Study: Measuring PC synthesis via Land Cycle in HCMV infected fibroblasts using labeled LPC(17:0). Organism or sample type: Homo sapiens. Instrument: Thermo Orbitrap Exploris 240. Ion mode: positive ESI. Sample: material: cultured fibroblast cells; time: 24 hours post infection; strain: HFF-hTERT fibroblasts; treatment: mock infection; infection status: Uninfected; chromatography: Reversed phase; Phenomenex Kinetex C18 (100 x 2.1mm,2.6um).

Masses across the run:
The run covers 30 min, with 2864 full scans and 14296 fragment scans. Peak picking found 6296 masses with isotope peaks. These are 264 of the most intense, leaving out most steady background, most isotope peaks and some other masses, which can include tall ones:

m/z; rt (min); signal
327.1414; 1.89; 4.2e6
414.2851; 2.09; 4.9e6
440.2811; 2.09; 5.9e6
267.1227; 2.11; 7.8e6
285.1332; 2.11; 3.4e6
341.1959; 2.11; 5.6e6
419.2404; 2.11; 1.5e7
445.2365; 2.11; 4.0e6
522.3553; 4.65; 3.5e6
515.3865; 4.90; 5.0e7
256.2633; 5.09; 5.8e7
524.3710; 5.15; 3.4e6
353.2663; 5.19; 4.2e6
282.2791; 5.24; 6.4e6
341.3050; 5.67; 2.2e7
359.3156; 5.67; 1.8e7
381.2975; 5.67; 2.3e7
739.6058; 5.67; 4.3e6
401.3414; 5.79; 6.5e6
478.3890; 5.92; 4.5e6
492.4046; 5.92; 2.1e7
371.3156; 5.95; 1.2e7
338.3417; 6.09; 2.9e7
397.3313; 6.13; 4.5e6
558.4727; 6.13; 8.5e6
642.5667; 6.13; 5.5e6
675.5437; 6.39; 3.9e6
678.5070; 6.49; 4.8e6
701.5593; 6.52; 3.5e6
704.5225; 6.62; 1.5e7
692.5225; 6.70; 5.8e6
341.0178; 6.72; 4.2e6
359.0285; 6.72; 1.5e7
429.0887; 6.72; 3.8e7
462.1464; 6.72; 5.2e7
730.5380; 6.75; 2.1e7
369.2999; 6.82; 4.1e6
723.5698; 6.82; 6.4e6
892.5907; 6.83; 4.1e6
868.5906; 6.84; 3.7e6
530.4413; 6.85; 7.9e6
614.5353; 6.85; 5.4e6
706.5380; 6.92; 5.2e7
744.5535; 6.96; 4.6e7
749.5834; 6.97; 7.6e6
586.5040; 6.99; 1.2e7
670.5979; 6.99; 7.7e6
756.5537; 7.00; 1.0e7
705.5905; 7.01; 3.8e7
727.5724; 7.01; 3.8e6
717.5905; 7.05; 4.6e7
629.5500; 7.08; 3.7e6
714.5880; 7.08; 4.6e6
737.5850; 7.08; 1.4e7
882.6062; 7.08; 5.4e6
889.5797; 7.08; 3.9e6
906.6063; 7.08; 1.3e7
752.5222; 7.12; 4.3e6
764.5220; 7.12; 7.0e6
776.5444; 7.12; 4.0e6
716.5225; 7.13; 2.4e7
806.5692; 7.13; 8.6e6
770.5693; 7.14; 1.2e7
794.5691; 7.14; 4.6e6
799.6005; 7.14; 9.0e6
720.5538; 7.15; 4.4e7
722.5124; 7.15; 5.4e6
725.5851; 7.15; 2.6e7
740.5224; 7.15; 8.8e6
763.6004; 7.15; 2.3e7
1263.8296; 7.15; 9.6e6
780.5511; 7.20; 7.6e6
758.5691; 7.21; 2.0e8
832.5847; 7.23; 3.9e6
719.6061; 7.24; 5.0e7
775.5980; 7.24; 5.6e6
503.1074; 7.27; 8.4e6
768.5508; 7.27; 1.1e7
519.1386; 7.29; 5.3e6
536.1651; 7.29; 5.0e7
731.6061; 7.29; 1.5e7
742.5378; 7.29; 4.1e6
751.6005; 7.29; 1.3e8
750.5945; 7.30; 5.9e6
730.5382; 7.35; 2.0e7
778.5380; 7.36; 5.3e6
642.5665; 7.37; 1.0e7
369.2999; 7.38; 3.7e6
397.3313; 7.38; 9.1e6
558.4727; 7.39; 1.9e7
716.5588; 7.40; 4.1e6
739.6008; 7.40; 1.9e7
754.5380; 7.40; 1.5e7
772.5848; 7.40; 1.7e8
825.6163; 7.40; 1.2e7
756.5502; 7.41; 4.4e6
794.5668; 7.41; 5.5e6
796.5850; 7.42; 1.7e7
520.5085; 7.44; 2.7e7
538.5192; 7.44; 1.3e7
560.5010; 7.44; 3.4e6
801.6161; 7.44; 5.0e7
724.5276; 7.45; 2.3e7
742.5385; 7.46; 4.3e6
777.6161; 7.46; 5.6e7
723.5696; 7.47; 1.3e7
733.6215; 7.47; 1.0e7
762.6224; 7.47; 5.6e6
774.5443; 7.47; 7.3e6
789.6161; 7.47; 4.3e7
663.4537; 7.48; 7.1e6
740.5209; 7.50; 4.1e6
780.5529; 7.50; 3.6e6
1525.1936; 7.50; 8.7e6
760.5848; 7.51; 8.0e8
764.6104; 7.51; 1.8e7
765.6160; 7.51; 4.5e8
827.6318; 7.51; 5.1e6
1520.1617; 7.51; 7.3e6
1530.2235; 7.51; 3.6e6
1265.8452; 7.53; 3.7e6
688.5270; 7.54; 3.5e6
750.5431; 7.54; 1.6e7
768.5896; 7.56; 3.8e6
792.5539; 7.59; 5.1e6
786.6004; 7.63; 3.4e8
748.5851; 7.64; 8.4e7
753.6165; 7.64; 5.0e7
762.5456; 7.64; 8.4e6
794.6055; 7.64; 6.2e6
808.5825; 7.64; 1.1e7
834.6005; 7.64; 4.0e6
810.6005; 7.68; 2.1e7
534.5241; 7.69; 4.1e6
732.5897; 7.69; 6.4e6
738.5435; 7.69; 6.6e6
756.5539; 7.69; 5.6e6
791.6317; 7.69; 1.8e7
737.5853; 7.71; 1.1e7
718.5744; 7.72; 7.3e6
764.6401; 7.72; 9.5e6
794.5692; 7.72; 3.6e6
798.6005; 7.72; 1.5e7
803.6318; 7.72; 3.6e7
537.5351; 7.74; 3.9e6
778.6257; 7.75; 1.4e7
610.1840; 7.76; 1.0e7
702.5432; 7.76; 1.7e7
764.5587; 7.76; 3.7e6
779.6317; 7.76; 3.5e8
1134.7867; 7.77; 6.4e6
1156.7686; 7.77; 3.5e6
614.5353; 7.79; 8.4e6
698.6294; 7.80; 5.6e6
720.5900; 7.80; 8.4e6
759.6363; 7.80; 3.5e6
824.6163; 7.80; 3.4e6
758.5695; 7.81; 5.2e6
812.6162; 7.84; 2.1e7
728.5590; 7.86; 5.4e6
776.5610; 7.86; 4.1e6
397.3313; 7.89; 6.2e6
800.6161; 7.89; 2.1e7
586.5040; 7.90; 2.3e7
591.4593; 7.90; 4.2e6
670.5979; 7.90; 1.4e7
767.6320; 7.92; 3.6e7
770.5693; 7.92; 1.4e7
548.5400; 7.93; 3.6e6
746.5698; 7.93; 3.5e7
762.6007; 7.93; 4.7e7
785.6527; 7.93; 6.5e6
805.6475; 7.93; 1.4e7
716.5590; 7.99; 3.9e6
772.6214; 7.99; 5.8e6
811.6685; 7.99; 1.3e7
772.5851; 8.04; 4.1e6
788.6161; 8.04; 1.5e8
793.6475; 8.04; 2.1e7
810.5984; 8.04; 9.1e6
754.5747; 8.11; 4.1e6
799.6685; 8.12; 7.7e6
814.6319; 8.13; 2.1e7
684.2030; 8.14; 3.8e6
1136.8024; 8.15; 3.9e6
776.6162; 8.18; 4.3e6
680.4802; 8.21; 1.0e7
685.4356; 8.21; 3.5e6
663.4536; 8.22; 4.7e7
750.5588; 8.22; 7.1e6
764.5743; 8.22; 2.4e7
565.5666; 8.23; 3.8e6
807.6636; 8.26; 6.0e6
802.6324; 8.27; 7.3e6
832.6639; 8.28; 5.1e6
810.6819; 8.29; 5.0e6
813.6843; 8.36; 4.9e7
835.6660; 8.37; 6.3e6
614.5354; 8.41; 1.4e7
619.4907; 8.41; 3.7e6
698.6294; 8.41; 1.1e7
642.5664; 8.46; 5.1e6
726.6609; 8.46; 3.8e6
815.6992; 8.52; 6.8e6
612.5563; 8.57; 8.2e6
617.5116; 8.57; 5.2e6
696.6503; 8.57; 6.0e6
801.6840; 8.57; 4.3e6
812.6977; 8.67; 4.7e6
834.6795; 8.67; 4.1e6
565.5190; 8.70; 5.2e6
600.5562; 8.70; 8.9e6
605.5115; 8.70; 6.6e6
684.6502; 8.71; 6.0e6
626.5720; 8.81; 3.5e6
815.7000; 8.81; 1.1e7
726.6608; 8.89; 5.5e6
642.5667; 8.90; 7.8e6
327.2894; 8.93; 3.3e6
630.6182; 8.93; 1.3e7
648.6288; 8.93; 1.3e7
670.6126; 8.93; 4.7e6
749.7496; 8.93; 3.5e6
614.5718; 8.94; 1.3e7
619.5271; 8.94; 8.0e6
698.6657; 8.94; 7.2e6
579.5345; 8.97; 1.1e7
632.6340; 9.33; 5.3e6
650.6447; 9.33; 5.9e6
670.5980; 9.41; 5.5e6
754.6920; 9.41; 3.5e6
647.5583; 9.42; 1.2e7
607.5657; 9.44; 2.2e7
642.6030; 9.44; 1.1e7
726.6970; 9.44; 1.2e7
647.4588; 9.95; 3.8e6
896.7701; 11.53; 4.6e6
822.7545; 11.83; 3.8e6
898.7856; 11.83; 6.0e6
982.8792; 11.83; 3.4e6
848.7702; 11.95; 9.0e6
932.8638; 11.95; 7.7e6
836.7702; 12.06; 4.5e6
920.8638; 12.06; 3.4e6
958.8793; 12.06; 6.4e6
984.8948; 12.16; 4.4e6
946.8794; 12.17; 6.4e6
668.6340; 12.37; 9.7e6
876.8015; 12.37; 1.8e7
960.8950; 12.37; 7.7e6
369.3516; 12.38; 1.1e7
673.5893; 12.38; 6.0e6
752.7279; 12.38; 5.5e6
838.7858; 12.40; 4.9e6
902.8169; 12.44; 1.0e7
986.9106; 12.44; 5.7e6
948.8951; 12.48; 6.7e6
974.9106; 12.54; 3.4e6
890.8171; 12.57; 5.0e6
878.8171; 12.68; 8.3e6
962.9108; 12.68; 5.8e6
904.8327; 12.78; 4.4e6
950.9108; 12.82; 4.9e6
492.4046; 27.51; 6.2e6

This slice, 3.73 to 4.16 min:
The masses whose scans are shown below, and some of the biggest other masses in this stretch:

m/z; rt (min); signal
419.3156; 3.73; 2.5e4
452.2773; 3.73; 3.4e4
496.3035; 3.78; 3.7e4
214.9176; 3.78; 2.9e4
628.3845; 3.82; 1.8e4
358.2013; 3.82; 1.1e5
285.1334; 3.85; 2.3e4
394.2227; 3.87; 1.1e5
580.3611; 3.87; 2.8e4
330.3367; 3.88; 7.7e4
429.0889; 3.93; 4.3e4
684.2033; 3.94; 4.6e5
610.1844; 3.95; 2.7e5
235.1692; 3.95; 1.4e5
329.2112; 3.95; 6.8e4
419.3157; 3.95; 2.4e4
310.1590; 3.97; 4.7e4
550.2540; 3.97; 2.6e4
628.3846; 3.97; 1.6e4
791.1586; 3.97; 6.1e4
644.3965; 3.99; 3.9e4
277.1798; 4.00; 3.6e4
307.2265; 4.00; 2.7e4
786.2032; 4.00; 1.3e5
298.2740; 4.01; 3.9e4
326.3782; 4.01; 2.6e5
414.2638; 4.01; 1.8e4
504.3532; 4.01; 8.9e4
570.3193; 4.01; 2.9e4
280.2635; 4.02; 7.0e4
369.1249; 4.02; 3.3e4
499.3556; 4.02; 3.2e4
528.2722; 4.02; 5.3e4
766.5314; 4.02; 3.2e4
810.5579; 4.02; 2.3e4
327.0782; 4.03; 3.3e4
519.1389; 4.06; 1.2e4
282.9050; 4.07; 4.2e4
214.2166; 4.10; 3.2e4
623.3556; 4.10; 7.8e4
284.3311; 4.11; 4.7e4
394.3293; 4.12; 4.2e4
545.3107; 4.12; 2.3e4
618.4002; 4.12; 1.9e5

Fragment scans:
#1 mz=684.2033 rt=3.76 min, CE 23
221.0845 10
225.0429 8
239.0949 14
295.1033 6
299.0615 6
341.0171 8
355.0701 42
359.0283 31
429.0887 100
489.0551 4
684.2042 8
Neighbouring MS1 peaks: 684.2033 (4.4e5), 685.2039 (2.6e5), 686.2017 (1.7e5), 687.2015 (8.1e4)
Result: Reads as siloxane background ion. Estimated probability 0.95.

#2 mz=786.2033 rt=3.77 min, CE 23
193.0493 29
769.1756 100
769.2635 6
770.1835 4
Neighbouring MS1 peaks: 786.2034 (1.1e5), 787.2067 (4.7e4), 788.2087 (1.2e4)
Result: Neutral losses: NH3 to 769.1756. Fragments: 769.1756 C40H33O16+, 193.0493 C10H9O4+. [M+NH4]+ of C40H32O16, probably O=C1OCCOC(=O)c2ccc(cc2)C(=O)OCCOC(=O)c2ccc(cc2)C(=O)OCCOC(=O)c2ccc(cc2)C(=O)OCCOC(=O)c2ccc1cc2. Estimated probability 0.71.
Structure candidates for C40H32O16 [M+NH4]+, most likely first:
- 0.71 O=C1OCCOC(=O)c2ccc(cc2)C(=O)OCCOC(=O)c2ccc(cc2)C(=O)OCCOC(=O)c2ccc(cc2)C(=O)OCCOC(=O)c2ccc1cc2
- 0.29 not listed

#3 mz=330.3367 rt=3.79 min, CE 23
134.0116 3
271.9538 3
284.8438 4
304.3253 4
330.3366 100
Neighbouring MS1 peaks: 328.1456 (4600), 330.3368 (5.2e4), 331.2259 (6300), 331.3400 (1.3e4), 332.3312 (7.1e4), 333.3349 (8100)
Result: Tentative composition C20H44NO2+.

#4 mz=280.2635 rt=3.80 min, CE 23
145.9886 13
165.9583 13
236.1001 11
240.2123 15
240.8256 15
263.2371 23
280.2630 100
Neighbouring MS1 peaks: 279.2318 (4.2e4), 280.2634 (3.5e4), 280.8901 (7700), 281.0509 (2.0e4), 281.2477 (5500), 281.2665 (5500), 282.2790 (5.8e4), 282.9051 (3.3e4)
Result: Neutral losses: NH3 to 263.2371. The ion is C18H34NO+.

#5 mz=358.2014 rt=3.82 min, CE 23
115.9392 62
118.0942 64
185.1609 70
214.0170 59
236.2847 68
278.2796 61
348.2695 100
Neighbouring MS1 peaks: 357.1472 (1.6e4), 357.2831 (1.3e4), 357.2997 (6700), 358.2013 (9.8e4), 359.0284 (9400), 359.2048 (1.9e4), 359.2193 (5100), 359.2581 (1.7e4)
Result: Tentative composition C21H28NO4+. A better scan would help confirm this.

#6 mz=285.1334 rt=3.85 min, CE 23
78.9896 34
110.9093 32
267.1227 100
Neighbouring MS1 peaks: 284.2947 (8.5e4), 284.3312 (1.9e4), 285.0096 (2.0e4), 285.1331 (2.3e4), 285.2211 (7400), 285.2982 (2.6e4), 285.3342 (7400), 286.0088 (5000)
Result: The ion is C14H21O6+. This ion alone may not settle the call. Estimated probability 0.91.

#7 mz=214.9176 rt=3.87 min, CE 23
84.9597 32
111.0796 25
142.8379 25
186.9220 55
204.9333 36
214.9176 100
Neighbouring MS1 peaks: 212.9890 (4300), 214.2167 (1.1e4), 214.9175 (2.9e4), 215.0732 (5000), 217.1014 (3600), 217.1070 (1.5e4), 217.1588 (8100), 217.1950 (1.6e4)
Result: Reads as inorganic or metal-containing ion. Estimated probability 0.65.

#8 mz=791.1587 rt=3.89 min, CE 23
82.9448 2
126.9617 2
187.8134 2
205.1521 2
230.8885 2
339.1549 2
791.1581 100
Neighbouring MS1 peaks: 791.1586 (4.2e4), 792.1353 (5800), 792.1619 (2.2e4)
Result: Comes out with scan 2, and together they fit one molecule, C40H32O16, as [M+NH4]+ there and [M+Na]+ here. The ion is then C40H32NaO16+.

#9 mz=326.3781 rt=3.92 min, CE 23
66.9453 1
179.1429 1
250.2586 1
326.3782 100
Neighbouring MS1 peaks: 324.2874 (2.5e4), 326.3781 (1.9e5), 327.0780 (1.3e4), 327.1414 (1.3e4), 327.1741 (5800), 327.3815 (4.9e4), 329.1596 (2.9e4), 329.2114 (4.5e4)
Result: Tentative composition C22H48N+.

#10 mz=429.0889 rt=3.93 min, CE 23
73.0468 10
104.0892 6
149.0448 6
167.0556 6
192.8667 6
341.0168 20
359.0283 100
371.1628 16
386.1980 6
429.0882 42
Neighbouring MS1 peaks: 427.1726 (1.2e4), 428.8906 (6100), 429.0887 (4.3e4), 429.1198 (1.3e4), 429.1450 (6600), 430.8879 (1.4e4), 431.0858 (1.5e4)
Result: Reads as siloxane background ion. Estimated probability 0.95.

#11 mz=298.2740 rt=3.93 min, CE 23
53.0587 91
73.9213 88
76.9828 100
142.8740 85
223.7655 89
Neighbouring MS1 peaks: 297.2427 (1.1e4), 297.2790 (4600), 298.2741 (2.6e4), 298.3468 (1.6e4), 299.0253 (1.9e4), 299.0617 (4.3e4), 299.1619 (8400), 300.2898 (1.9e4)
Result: Tentative composition C18H36NO2+.

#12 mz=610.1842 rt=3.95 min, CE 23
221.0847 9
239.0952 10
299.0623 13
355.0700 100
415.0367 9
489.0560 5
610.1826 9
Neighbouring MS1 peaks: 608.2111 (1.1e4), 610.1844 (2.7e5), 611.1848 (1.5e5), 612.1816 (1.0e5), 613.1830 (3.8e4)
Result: Reads as siloxane background ion. Estimated probability 0.95.

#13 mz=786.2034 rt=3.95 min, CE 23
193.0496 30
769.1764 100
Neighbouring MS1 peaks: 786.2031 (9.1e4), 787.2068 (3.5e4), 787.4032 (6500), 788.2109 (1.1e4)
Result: Neutral losses: NH3 to 769.1764. [M+NH4]+ of C40H32O16; best candidate, uncertain: O=C1OCCOC(=O)c2ccc(cc2)C(=O)OCCOC(=O)c2ccc(cc2)C(=O)OCCOC(=O)c2ccc(cc2)C(=O)OCCOC(=O)c2ccc1cc2. A better scan would help confirm this. Estimated probability 0.67.
Structure candidates for C40H32O16 [M+NH4]+, most likely first:
- 0.67 O=C1OCCOC(=O)c2ccc(cc2)C(=O)OCCOC(=O)c2ccc(cc2)C(=O)OCCOC(=O)c2ccc(cc2)C(=O)OCCOC(=O)c2ccc1cc2
- 0.33 not listed

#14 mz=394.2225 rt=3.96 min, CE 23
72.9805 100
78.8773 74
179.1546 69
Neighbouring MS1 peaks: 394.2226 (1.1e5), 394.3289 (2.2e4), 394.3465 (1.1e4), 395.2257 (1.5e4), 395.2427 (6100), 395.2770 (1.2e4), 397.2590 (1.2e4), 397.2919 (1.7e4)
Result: Tentative composition C21H32NO6+. This ion alone may not settle the call.

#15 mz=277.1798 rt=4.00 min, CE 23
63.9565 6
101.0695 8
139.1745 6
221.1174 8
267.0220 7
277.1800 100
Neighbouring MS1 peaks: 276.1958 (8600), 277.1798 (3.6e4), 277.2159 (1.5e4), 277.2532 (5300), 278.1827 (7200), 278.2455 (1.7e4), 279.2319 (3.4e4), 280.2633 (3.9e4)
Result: Neutral losses: C4H8 to 221.1174. Tentative composition C17H25O3+. A better scan would help confirm this.

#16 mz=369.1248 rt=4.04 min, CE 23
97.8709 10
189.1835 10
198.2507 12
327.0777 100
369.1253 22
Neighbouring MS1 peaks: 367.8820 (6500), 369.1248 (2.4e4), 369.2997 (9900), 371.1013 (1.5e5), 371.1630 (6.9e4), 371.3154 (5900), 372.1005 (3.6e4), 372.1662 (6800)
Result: Neutral losses: C3H6 to 327.0777. [M+H]+ of C21H21O4P; probably 2-Isopropylphenyl diphenyl phosphate, CC(C)c1ccccc1OP(=O)(Oc1ccccc1)Oc1ccccc1 or a near isomer. Estimated probability 0.75.
Structure candidates for C21H21O4P [M+H]+, most likely first:
- 0.40 2-Isopropylphenyl diphenyl phosphate, CC(C)c1ccccc1OP(=O)(Oc1ccccc1)Oc1ccccc1
- 0.60 not listed

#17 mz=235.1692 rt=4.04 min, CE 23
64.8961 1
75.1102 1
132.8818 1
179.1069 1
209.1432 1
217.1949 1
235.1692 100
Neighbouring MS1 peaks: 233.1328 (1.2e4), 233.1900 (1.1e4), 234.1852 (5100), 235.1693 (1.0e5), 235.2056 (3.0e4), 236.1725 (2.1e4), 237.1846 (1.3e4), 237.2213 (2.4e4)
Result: Neutral losses: C4H8 to 179.1069. Tentative composition C15H23O2+. A better scan would help confirm this.

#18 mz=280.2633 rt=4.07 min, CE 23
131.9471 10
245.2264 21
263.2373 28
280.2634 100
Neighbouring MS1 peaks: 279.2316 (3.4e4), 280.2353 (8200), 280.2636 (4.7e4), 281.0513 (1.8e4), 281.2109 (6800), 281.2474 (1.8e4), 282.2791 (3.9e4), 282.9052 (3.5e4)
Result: Assigned product ions: 263.2373 C18H31O+, 245.2264 C18H29+. The ion is C18H34NO+. Estimated probability 1.00.

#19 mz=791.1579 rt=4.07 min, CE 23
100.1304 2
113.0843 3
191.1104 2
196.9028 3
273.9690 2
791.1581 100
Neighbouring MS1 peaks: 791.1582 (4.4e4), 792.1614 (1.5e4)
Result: This mass peaks at the same time as that of scan 2, and the two masses fit one molecule, C40H32O16, as [M+NH4]+ there and [M+Na]+ here. The ion is then C40H32NaO16+.

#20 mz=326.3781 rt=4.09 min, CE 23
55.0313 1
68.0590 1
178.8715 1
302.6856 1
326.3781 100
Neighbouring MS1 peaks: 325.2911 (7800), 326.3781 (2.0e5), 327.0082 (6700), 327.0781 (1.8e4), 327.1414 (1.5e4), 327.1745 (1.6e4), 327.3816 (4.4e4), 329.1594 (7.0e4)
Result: Tentative composition C22H48N+.

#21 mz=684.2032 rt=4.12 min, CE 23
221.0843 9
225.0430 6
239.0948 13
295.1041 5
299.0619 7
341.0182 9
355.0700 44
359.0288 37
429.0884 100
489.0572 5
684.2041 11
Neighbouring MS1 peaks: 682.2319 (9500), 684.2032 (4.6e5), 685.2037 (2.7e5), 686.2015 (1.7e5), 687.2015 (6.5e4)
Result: Reads as siloxane background ion. Estimated probability 0.95.

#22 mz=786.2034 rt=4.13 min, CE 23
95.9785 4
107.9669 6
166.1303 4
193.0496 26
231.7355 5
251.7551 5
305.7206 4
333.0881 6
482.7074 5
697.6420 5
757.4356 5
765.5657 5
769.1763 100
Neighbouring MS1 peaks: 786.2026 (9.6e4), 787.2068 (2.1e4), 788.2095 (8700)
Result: Neutral losses: NH3 to 769.1763. [M+NH4]+ of C40H32O16; best candidate, uncertain: O=C1OCCOC(=O)c2ccc(cc2)C(=O)OCCOC(=O)c2ccc(cc2)C(=O)OCCOC(=O)c2ccc(cc2)C(=O)OCCOC(=O)c2ccc1cc2. A better scan would help confirm this. Estimated probability 0.67.
Structure candidates for C40H32O16 [M+NH4]+, most likely first:
- 0.67 O=C1OCCOC(=O)c2ccc(cc2)C(=O)OCCOC(=O)c2ccc(cc2)C(=O)OCCOC(=O)c2ccc(cc2)C(=O)OCCOC(=O)c2ccc1cc2
- 0.33 not listed

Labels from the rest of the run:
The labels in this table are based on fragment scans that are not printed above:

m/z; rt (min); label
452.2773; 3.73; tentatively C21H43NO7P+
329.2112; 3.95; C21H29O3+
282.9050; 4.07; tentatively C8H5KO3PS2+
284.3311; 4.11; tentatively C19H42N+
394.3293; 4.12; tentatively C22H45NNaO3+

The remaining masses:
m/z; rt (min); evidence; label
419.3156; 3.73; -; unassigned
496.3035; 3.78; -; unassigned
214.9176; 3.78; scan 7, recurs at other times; probably an inorganic or metal-containing ion (perhaps background, or a peak's tail)
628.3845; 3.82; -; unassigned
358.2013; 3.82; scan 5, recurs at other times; tentatively C21H28NO4+ (perhaps background, or a peak's tail)
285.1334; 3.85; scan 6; probably C14H21O6+
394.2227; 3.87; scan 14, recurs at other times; tentatively C21H32NO6+ (perhaps background, or a peak's tail)
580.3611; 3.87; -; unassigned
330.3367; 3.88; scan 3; tentatively C20H44NO2+
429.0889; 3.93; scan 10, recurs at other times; probably a siloxane background ion (perhaps background, or a peak's tail)
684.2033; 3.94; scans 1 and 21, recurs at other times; probably a siloxane background ion (perhaps background, or a peak's tail)
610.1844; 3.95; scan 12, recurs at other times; probably a siloxane background ion (perhaps background, or a peak's tail)
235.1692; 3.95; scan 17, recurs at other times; tentatively C15H23O2+ (perhaps background, or a peak's tail)
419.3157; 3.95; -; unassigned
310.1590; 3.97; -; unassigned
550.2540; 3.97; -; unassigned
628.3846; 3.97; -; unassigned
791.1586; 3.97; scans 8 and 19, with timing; probably [M+Na]+ of the molecule that gives 786.2032 (C40H32O16), usually a lab contaminant
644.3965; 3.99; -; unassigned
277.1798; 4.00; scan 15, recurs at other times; tentatively C17H25O3+ (perhaps background, or a peak's tail)
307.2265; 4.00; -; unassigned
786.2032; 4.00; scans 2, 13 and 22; likely O=C1OCCOC(=O)c2ccc(cc2)C(=O)OCCOC(=O)c2ccc(cc2)C(=O)OCCOC(=O)c2ccc(cc2)C(=O)OCCOC(=O)c2ccc1cc2, C40H32O16 [M+NH4]+, usually a lab contaminant
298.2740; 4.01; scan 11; tentatively C18H36NO2+
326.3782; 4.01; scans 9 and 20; tentatively C22H48N+
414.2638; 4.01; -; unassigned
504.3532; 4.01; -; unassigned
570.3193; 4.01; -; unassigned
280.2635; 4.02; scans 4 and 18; probably C18H34NO+
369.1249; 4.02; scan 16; likely 2-Isopropylphenyl diphenyl phosphate or an isomer, C21H21O4P [M+H]+, usually a lab contaminant
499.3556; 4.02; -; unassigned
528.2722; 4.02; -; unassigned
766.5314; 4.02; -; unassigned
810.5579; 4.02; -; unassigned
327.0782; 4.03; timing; probably an in-source fragment of the molecule that gives 369.1249 (likely 2-Isopropylphenyl diphenyl phosphate or an isomer), usually a lab contaminant
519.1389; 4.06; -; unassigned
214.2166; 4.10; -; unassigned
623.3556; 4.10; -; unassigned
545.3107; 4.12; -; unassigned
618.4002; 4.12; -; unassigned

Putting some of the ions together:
- At 4.00 min, 2 masses probably come from one molecule, likely O=C1OCCOC(=O)c2ccc(cc2)C(=O)OCCOC(=O)c2ccc(cc2)C(=O)OCCOC(=O)c2ccc(cc2)C(=O)OCCOC(=O)c2ccc1cc2 (C40H32O16), usually a lab contaminant: 786.2032 [M+NH4]+ and 791.1586 [M+Na]+.
- At 4.02 min, 2 masses probably come from one molecule, likely 2-Isopropylphenyl diphenyl phosphate or an isomer (C21H21O4P), usually a lab contaminant: 369.1249 [M+H]+ and 327.0782 fragment.